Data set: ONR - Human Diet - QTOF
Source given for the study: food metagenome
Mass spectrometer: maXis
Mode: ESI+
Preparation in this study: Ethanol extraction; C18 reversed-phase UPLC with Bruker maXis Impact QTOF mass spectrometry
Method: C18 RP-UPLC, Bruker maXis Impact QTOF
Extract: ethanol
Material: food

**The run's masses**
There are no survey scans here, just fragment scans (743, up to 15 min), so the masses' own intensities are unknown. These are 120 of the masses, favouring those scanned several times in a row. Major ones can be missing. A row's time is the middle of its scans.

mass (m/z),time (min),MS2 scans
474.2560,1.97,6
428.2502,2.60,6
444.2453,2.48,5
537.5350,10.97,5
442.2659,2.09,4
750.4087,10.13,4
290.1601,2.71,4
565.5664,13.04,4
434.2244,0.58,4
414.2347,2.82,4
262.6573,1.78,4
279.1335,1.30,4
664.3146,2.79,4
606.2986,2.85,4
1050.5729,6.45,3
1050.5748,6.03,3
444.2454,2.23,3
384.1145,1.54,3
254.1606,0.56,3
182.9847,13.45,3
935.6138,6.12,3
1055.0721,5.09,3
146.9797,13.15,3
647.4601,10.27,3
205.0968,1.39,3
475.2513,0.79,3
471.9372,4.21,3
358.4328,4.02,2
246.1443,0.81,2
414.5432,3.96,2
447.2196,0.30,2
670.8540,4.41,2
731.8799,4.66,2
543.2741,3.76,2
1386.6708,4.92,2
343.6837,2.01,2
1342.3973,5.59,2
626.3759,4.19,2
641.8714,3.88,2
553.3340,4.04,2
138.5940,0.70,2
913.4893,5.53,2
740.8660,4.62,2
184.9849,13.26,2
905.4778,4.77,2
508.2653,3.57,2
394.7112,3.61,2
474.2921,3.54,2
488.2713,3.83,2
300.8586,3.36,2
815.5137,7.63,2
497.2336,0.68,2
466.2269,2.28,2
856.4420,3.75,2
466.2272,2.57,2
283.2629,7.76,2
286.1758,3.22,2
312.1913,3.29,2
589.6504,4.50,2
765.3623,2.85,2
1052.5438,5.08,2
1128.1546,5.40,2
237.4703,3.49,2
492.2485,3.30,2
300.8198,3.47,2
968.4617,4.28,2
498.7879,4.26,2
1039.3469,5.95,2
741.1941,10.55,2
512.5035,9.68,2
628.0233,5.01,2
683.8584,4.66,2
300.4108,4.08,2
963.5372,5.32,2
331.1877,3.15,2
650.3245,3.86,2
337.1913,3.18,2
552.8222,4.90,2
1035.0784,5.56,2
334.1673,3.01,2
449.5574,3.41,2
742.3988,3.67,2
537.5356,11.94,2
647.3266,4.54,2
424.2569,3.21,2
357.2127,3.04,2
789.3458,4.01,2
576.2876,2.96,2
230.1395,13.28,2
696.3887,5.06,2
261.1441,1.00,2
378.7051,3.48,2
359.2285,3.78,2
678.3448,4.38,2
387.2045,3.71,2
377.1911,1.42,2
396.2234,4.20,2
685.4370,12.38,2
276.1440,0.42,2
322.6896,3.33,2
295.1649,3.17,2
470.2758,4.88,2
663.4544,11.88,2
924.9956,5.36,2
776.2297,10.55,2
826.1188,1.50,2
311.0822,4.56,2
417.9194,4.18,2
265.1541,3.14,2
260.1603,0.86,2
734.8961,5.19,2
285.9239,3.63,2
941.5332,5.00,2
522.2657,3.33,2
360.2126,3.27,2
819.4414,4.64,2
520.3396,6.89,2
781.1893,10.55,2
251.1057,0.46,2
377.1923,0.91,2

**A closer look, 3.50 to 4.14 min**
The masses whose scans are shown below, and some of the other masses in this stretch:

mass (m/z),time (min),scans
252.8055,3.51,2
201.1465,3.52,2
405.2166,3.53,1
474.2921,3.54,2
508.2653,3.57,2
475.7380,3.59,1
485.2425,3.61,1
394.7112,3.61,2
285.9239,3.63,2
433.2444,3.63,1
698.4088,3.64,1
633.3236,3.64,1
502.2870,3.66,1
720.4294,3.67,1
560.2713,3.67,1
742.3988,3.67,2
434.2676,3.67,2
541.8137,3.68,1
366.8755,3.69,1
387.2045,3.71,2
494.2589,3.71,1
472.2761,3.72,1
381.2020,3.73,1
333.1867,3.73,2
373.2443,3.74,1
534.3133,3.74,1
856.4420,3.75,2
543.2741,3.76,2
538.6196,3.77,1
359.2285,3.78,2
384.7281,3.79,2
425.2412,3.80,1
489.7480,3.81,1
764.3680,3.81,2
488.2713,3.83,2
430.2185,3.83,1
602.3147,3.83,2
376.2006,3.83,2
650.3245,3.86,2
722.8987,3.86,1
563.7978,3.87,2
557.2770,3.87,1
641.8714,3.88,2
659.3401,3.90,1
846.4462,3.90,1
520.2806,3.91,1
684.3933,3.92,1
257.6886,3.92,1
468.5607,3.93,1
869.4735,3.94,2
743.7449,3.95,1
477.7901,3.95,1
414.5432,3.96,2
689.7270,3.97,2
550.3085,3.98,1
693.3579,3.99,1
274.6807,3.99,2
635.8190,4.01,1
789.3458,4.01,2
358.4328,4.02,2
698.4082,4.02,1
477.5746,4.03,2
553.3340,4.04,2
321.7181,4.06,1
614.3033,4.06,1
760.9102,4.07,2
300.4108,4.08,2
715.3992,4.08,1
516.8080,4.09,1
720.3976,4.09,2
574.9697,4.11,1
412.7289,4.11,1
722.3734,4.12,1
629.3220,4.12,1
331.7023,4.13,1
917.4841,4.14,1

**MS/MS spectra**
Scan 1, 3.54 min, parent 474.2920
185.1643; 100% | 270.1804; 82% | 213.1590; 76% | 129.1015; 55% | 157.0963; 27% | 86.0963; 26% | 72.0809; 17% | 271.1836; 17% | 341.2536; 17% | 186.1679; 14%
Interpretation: Tentative composition C21H40N5O7+. This ion alone may not settle the call.

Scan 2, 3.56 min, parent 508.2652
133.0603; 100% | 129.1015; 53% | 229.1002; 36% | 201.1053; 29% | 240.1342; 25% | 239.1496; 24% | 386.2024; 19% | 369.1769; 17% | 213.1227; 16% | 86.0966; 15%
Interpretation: Fragments with one fitting formula: 86.0966 C5H12N+.

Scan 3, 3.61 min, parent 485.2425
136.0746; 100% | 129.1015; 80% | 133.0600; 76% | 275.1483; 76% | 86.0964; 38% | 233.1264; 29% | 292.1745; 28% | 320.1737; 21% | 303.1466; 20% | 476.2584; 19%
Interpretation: Fragments with one fitting formula: 86.0964 C5H12N+. Often a marker: 86.0964 (leucine or isoleucine immonium); isomers are possible.

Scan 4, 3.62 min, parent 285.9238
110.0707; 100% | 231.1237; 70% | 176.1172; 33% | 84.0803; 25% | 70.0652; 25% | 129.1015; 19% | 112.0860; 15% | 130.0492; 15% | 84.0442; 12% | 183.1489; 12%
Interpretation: Fragments with one fitting formula: 84.0803 C5H10N+, 84.0442 C4H6NO+, 70.0652 C4H8N+. Often a marker: 84.0803 (lysine or pipecolate immonium), 70.0652 (proline immonium); isomers are possible.

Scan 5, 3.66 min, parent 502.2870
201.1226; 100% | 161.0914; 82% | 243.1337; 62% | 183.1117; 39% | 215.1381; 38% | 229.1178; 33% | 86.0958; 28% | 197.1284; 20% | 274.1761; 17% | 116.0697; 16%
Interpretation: Composition C22H40N5O8+; not identified further.

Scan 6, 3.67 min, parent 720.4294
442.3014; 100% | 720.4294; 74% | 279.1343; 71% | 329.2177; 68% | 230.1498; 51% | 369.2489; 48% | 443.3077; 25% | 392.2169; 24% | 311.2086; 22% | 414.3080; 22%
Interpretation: Assigned ions: 329.2177 C15H29N4O4+, 230.1498 C10H20N3O3+. [M+H]+ of C35H57N7O9; a weak lead is CCC(C)C(NC(=O)C(NC(=O)C(CCCCN)NC(=O)C(N)C(C)O)C(C)C)C(=O)N1CCCC1C(=O)NC(Cc1ccc(O)cc1)C(=O)O or something close to it.

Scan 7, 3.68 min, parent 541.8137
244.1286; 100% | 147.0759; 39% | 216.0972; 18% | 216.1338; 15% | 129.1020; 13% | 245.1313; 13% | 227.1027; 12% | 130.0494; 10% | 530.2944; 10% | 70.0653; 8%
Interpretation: Fragments with one fitting formula: 147.0759 C5H11N2O3+, 130.0494 C5H8NO3+, 70.0653 C4H8N+.

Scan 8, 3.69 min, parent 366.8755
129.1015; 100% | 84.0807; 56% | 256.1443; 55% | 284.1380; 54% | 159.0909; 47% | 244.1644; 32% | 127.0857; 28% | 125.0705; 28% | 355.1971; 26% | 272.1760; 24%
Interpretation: Fragments with one fitting formula: 159.0909 C10H11N2+, 84.0807 C5H10N+. Often a marker: 159.0909 (tryptophan immonium), 84.0807 (lysine or pipecolate immonium); isomers are possible.

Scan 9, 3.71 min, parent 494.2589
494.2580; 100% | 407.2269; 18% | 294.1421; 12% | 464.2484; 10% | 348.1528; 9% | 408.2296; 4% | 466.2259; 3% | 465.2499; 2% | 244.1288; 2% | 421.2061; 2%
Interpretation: Neutral losses: C2H4 to 466.2259, CH2O to 464.2484. Ion C21H37N5NaO7+, likely [M+Na]+ of C21H37N5O7; structure open. This ion alone may not settle the call.

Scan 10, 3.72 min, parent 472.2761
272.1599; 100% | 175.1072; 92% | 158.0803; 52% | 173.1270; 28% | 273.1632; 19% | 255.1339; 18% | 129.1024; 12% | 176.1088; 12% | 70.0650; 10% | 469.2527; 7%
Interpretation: Appears at about the same time as scan 9, and the two masses fit one molecule, C21H37N5O7, as [M+Na]+ there and [M+H]+ here. That would make the ion C21H38N5O7+.

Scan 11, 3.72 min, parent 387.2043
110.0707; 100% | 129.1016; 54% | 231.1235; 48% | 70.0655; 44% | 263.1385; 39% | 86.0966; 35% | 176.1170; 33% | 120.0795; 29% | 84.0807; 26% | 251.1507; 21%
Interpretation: Fragments with one fitting formula: 86.0966 C5H12N+, 84.0807 C5H10N+, 70.0655 C4H8N+. Often a marker: 86.0966 (leucine or isoleucine immonium), 84.0807 (lysine or pipecolate immonium), 70.0655 (proline immonium); isomers are possible.

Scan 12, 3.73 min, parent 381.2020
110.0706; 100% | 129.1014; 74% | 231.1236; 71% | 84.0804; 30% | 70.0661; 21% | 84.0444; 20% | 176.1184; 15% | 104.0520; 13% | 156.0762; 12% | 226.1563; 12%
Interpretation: Fragments with one fitting formula: 84.0804 C5H10N+, 84.0444 C4H6NO+. Often a marker: 84.0804 (lysine or pipecolate immonium), 84.0444 (glutamate or glutamine fragment); isomers are possible.

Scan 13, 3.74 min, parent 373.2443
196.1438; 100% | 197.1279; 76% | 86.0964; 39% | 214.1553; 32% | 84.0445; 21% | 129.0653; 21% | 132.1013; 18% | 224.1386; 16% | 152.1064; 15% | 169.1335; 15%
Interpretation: Fragment formulas: 197.1279 C10H17N2O2+, 196.1438 C10H18N3O+. Ion C17H33N4O5+, likely [M+H]+ of C17H32N4O5; structure open.
Candidates for C17H32N4O5 [M+H]+, with the chance of each: Gln-Ile-Leu, CCC(C)C(NC(=O)C(N)CCC(N)=O)C(=O)NC(CC(C)C)C(=O)O (13%) | Gln-Leu-Leu, CC(C)CC(NC(=O)C(CC(C)C)NC(=O)C(N)CCC(N)=O)C(=O)O (12%) | Gln-Leu-Ile, CCC(C)C(NC(=O)C(CC(C)C)NC(=O)C(N)CCC(N)=O)C(=O)O (8%) | Gln-Ile-Ile, CCC(C)C(NC(=O)C(NC(=O)C(N)CCC(N)=O)C(C)CC)C(=O)O (6%) | something else (61%)

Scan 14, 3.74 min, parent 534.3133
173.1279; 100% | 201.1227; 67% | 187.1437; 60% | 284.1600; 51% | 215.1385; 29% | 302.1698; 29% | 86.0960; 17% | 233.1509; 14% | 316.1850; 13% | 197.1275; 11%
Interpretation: Tentative composition C23H44N5O9+.

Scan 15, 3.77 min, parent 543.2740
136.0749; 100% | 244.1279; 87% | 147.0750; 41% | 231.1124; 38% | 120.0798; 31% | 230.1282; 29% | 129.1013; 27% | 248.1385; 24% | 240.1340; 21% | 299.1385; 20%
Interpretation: Fragments with one fitting formula: 147.0750 C5H11N2O3+.

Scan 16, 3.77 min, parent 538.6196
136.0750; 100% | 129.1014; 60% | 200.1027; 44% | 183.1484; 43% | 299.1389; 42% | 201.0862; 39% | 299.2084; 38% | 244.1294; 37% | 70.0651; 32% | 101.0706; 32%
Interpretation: Fragments with one fitting formula: 101.0706 C4H9N2O+, 70.0651 C4H8N+. Often a marker: 70.0651 (proline immonium); isomers are possible.

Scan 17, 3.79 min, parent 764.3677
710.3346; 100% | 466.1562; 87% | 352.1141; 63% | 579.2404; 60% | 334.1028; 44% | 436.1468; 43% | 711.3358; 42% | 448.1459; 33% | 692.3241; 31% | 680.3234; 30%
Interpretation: Neutral losses: 3 H2O to 710.3346.

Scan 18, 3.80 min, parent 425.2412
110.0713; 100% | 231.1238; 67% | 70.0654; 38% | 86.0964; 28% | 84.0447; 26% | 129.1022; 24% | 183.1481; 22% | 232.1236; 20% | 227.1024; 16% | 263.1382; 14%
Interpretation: Fragments with one fitting formula: 129.1022 C6H13N2O+, 86.0964 C5H12N+, 84.0447 C4H6NO+, 70.0654 C4H8N+. Often a marker: 86.0964 (leucine or isoleucine immonium), 84.0447 (glutamate or glutamine fragment), 70.0654 (proline immonium); isomers are possible.

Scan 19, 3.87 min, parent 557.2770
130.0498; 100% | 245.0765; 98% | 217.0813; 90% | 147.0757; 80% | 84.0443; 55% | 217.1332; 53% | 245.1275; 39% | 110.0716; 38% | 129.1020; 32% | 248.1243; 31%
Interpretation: Fragments with one fitting formula: 147.0757 C5H11N2O3+, 130.0498 C5H8NO3+, 84.0443 C4H6NO+. Often a marker: 84.0443 (glutamate or glutamine fragment); isomers are possible.

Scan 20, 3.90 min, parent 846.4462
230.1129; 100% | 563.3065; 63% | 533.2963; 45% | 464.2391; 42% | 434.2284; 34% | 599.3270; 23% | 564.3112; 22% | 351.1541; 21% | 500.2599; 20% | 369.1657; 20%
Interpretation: Unassigned.

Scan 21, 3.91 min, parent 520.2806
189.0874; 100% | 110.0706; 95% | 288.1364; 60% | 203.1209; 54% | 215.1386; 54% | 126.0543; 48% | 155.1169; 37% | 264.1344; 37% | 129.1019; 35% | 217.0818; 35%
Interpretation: No confident match or formula.

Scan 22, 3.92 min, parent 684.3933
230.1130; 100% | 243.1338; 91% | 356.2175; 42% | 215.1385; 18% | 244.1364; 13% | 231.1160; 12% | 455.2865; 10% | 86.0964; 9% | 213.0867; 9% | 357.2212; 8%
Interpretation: Ion C31H54N7O10+, likely [M+H]+ of C31H53N7O10; structure open. Likely class: Carboxylic acids and derivatives.

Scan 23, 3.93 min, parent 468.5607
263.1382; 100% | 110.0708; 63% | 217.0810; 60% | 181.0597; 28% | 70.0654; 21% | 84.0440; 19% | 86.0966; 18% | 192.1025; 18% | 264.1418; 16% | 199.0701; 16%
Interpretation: Fragments with one fitting formula: 86.0966 C5H12N+, 84.0440 C4H6NO+, 70.0654 C4H8N+. Often a marker: 86.0966 (leucine or isoleucine immonium), 84.0440 (glutamate or glutamine fragment), 70.0654 (proline immonium); isomers are possible.

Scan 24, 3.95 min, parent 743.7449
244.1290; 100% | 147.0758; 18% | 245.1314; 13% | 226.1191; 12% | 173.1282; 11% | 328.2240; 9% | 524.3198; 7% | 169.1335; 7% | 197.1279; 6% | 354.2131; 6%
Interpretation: Fragments with one fitting formula: 169.1335 C9H17N2O+, 147.0758 C5H11N2O3+.

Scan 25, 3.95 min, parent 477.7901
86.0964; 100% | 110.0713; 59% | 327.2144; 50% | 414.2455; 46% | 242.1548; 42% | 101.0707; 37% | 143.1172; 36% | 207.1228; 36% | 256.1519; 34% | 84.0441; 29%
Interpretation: Fragments with one fitting formula: 101.0707 C4H9N2O+, 86.0964 C5H12N+, 84.0441 C4H6NO+. Often a marker: 86.0964 (leucine or isoleucine immonium), 84.0441 (glutamate or glutamine fragment); isomers are possible.

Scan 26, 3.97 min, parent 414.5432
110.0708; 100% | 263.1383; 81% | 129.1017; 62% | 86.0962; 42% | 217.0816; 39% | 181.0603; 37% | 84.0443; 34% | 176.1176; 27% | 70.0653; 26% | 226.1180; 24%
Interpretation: Fragments with one fitting formula: 86.0962 C5H12N+, 84.0443 C4H6NO+, 70.0653 C4H8N+. Often a marker: 86.0962 (leucine or isoleucine immonium), 84.0443 (glutamate or glutamine fragment), 70.0653 (proline immonium); isomers are possible.

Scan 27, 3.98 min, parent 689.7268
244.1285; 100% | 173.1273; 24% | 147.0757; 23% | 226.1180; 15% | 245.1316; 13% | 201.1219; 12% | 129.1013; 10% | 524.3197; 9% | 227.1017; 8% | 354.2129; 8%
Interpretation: Fragments with one fitting formula: 147.0757 C5H11N2O3+.

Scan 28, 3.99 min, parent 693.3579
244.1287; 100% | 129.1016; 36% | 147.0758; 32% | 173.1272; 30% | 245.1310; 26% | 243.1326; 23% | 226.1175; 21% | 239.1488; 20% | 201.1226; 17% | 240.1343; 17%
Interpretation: Fragments with one fitting formula: 147.0758 C5H11N2O3+.

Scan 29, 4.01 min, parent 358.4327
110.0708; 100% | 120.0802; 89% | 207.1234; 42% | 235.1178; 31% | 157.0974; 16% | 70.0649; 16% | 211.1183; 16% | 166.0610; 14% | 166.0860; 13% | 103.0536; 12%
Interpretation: Fragments with one fitting formula: 103.0536 C8H7+, 70.0649 C4H8N+. Often a marker: 70.0649 (proline immonium); isomers are possible.

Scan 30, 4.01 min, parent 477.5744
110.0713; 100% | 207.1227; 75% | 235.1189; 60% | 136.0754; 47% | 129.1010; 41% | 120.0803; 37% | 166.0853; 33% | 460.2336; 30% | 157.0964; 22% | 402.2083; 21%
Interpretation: Unknown.

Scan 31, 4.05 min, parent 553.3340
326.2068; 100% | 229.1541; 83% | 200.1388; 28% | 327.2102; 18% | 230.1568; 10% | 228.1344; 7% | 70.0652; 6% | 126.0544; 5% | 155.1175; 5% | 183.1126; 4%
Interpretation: Peaks explained: 326.2068 C16H28N3O4+, 229.1541 C11H21N2O3+, 200.1388 C9H18N3O2+. [M+H]+ of C26H44N6O7; a weak lead is CCC(C)C(NC(=O)C(N)CC(N)=O)C(=O)N1CCCC1C(=O)N1CCCC1C(=O)NC(CC(C)C)C(=O)O or something close to it. Likely class: Polypeptides.

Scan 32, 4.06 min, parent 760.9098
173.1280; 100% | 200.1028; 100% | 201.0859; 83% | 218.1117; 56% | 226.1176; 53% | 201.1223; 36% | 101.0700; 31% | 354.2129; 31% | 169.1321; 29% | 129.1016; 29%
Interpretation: Fragments with one fitting formula: 101.0700 C4H9N2O+.

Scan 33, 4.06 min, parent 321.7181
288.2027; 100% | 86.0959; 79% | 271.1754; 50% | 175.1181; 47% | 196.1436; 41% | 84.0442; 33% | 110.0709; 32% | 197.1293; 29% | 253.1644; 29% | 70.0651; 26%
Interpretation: Fragments with one fitting formula: 86.0959 C5H12N+, 84.0442 C4H6NO+, 70.0651 C4H8N+. Often a marker: 86.0959 (leucine or isoleucine immonium), 84.0442 (glutamate or glutamine fragment), 70.0651 (proline immonium); isomers are possible.

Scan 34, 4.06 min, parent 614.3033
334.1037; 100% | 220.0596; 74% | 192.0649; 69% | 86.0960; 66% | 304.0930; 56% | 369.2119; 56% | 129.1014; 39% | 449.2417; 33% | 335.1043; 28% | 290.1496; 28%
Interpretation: Fragments with one fitting formula: 86.0960 C5H12N+. Often a marker: 86.0960 (leucine or isoleucine immonium); isomers are possible.

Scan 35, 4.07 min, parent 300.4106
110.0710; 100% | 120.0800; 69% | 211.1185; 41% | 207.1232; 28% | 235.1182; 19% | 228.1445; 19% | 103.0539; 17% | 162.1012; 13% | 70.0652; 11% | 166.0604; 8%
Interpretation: Fragments with one fitting formula: 70.0652 C4H8N+.

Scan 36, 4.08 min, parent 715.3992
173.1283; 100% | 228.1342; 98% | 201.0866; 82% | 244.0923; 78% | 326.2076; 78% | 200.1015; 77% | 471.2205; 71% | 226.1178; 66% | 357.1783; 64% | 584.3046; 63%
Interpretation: Ion C31H55N8O11+, likely [M+H]+ of C31H54N8O11; structure open. This scan alone may not settle the call.

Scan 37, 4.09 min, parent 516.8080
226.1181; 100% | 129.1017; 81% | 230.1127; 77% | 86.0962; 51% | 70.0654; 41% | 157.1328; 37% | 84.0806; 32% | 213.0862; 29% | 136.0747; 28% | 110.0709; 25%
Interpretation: Fragments with one fitting formula: 86.0962 C5H12N+, 84.0806 C5H10N+, 70.0654 C4H8N+. Often a marker: 86.0962 (leucine or isoleucine immonium), 84.0806 (lysine or pipecolate immonium), 70.0654 (proline immonium); isomers are possible.

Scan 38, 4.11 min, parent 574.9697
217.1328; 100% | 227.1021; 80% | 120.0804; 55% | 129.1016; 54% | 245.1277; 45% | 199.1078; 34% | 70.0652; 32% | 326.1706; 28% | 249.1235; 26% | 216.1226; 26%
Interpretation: Fragments with one fitting formula: 70.0652 C4H8N+. Often a marker: 70.0652 (proline immonium); isomers are possible.

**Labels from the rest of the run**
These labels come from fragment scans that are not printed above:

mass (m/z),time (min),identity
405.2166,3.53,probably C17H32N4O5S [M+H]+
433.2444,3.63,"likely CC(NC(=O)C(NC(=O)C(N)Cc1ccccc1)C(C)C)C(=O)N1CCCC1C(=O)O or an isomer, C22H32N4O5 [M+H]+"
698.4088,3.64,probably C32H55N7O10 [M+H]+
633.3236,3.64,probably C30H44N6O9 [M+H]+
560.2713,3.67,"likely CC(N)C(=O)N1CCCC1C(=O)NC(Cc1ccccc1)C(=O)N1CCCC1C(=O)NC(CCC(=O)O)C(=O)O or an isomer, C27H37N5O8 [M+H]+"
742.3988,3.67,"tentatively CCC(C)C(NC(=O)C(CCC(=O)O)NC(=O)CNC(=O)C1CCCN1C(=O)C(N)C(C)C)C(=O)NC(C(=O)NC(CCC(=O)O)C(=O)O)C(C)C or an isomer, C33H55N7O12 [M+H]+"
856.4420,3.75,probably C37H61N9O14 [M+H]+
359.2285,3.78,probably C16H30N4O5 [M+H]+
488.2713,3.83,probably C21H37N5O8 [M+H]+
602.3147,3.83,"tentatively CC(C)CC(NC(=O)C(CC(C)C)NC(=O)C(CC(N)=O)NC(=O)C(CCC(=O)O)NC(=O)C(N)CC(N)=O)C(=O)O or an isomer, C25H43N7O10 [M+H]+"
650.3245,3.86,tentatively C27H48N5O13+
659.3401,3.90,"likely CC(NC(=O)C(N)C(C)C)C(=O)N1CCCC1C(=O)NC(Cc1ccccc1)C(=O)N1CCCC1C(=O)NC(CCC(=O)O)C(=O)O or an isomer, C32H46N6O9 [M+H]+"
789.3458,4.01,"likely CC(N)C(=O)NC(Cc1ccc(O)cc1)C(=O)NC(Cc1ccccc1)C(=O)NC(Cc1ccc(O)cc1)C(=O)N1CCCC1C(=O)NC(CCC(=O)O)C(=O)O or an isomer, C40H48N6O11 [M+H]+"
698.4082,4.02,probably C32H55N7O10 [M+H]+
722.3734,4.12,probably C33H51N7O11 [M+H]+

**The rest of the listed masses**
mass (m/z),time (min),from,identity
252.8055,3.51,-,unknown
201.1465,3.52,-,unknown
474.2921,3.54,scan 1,tentatively C21H40N5O7+
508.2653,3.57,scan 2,unknown
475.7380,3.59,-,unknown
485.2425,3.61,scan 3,unknown
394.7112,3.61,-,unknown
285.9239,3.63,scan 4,unknown
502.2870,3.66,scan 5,C22H40N5O8+
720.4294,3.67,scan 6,"tentatively CCC(C)C(NC(=O)C(NC(=O)C(CCCCN)NC(=O)C(N)C(C)O)C(C)C)C(=O)N1CCCC1C(=O)NC(Cc1ccc(O)cc1)C(=O)O or an isomer, C35H57N7O9 [M+H]+"
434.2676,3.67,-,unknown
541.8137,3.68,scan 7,unknown
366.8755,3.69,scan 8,unknown
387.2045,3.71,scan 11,unknown
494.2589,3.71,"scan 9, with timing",probably [M+Na]+ of the molecule that gives 472.2761 (C21H37N5O7)
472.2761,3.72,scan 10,probably C21H37N5O7 [M+H]+
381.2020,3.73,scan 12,unknown
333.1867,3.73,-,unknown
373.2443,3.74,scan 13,probably C17H32N4O5 [M+H]+
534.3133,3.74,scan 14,tentatively C23H44N5O9+
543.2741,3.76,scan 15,unknown
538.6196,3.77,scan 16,unknown
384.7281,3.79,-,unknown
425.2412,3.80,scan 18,unknown
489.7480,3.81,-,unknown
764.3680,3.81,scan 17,unknown
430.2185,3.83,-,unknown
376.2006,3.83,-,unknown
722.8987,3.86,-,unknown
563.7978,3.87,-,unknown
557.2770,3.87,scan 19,unknown
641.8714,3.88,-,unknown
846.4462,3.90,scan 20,unknown
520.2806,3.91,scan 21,unknown
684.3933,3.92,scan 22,probably C31H53N7O10 [M+H]+
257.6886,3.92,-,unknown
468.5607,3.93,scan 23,unknown
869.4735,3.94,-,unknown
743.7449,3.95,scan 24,unknown
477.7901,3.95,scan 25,unknown
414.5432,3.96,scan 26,unknown
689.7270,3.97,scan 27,unknown
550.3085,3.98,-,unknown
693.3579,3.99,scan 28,unknown
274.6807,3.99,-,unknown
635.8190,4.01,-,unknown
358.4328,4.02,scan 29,unknown
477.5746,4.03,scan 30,unknown
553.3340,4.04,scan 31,"tentatively CCC(C)C(NC(=O)C(N)CC(N)=O)C(=O)N1CCCC1C(=O)N1CCCC1C(=O)NC(CC(C)C)C(=O)O or an isomer, C26H44N6O7 [M+H]+"
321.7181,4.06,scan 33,unknown
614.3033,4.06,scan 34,unknown
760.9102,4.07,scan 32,unknown
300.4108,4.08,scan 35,unknown
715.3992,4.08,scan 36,probably C31H54N8O11 [M+H]+
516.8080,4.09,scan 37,unknown
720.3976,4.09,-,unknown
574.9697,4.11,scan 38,unknown
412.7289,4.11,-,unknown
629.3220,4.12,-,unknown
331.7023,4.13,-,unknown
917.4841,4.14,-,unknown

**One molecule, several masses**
- At 3.72 min, 2 masses probably come from one molecule, C21H37N5O7: 472.2761 [M+H]+ and 494.2589 [M+Na]+.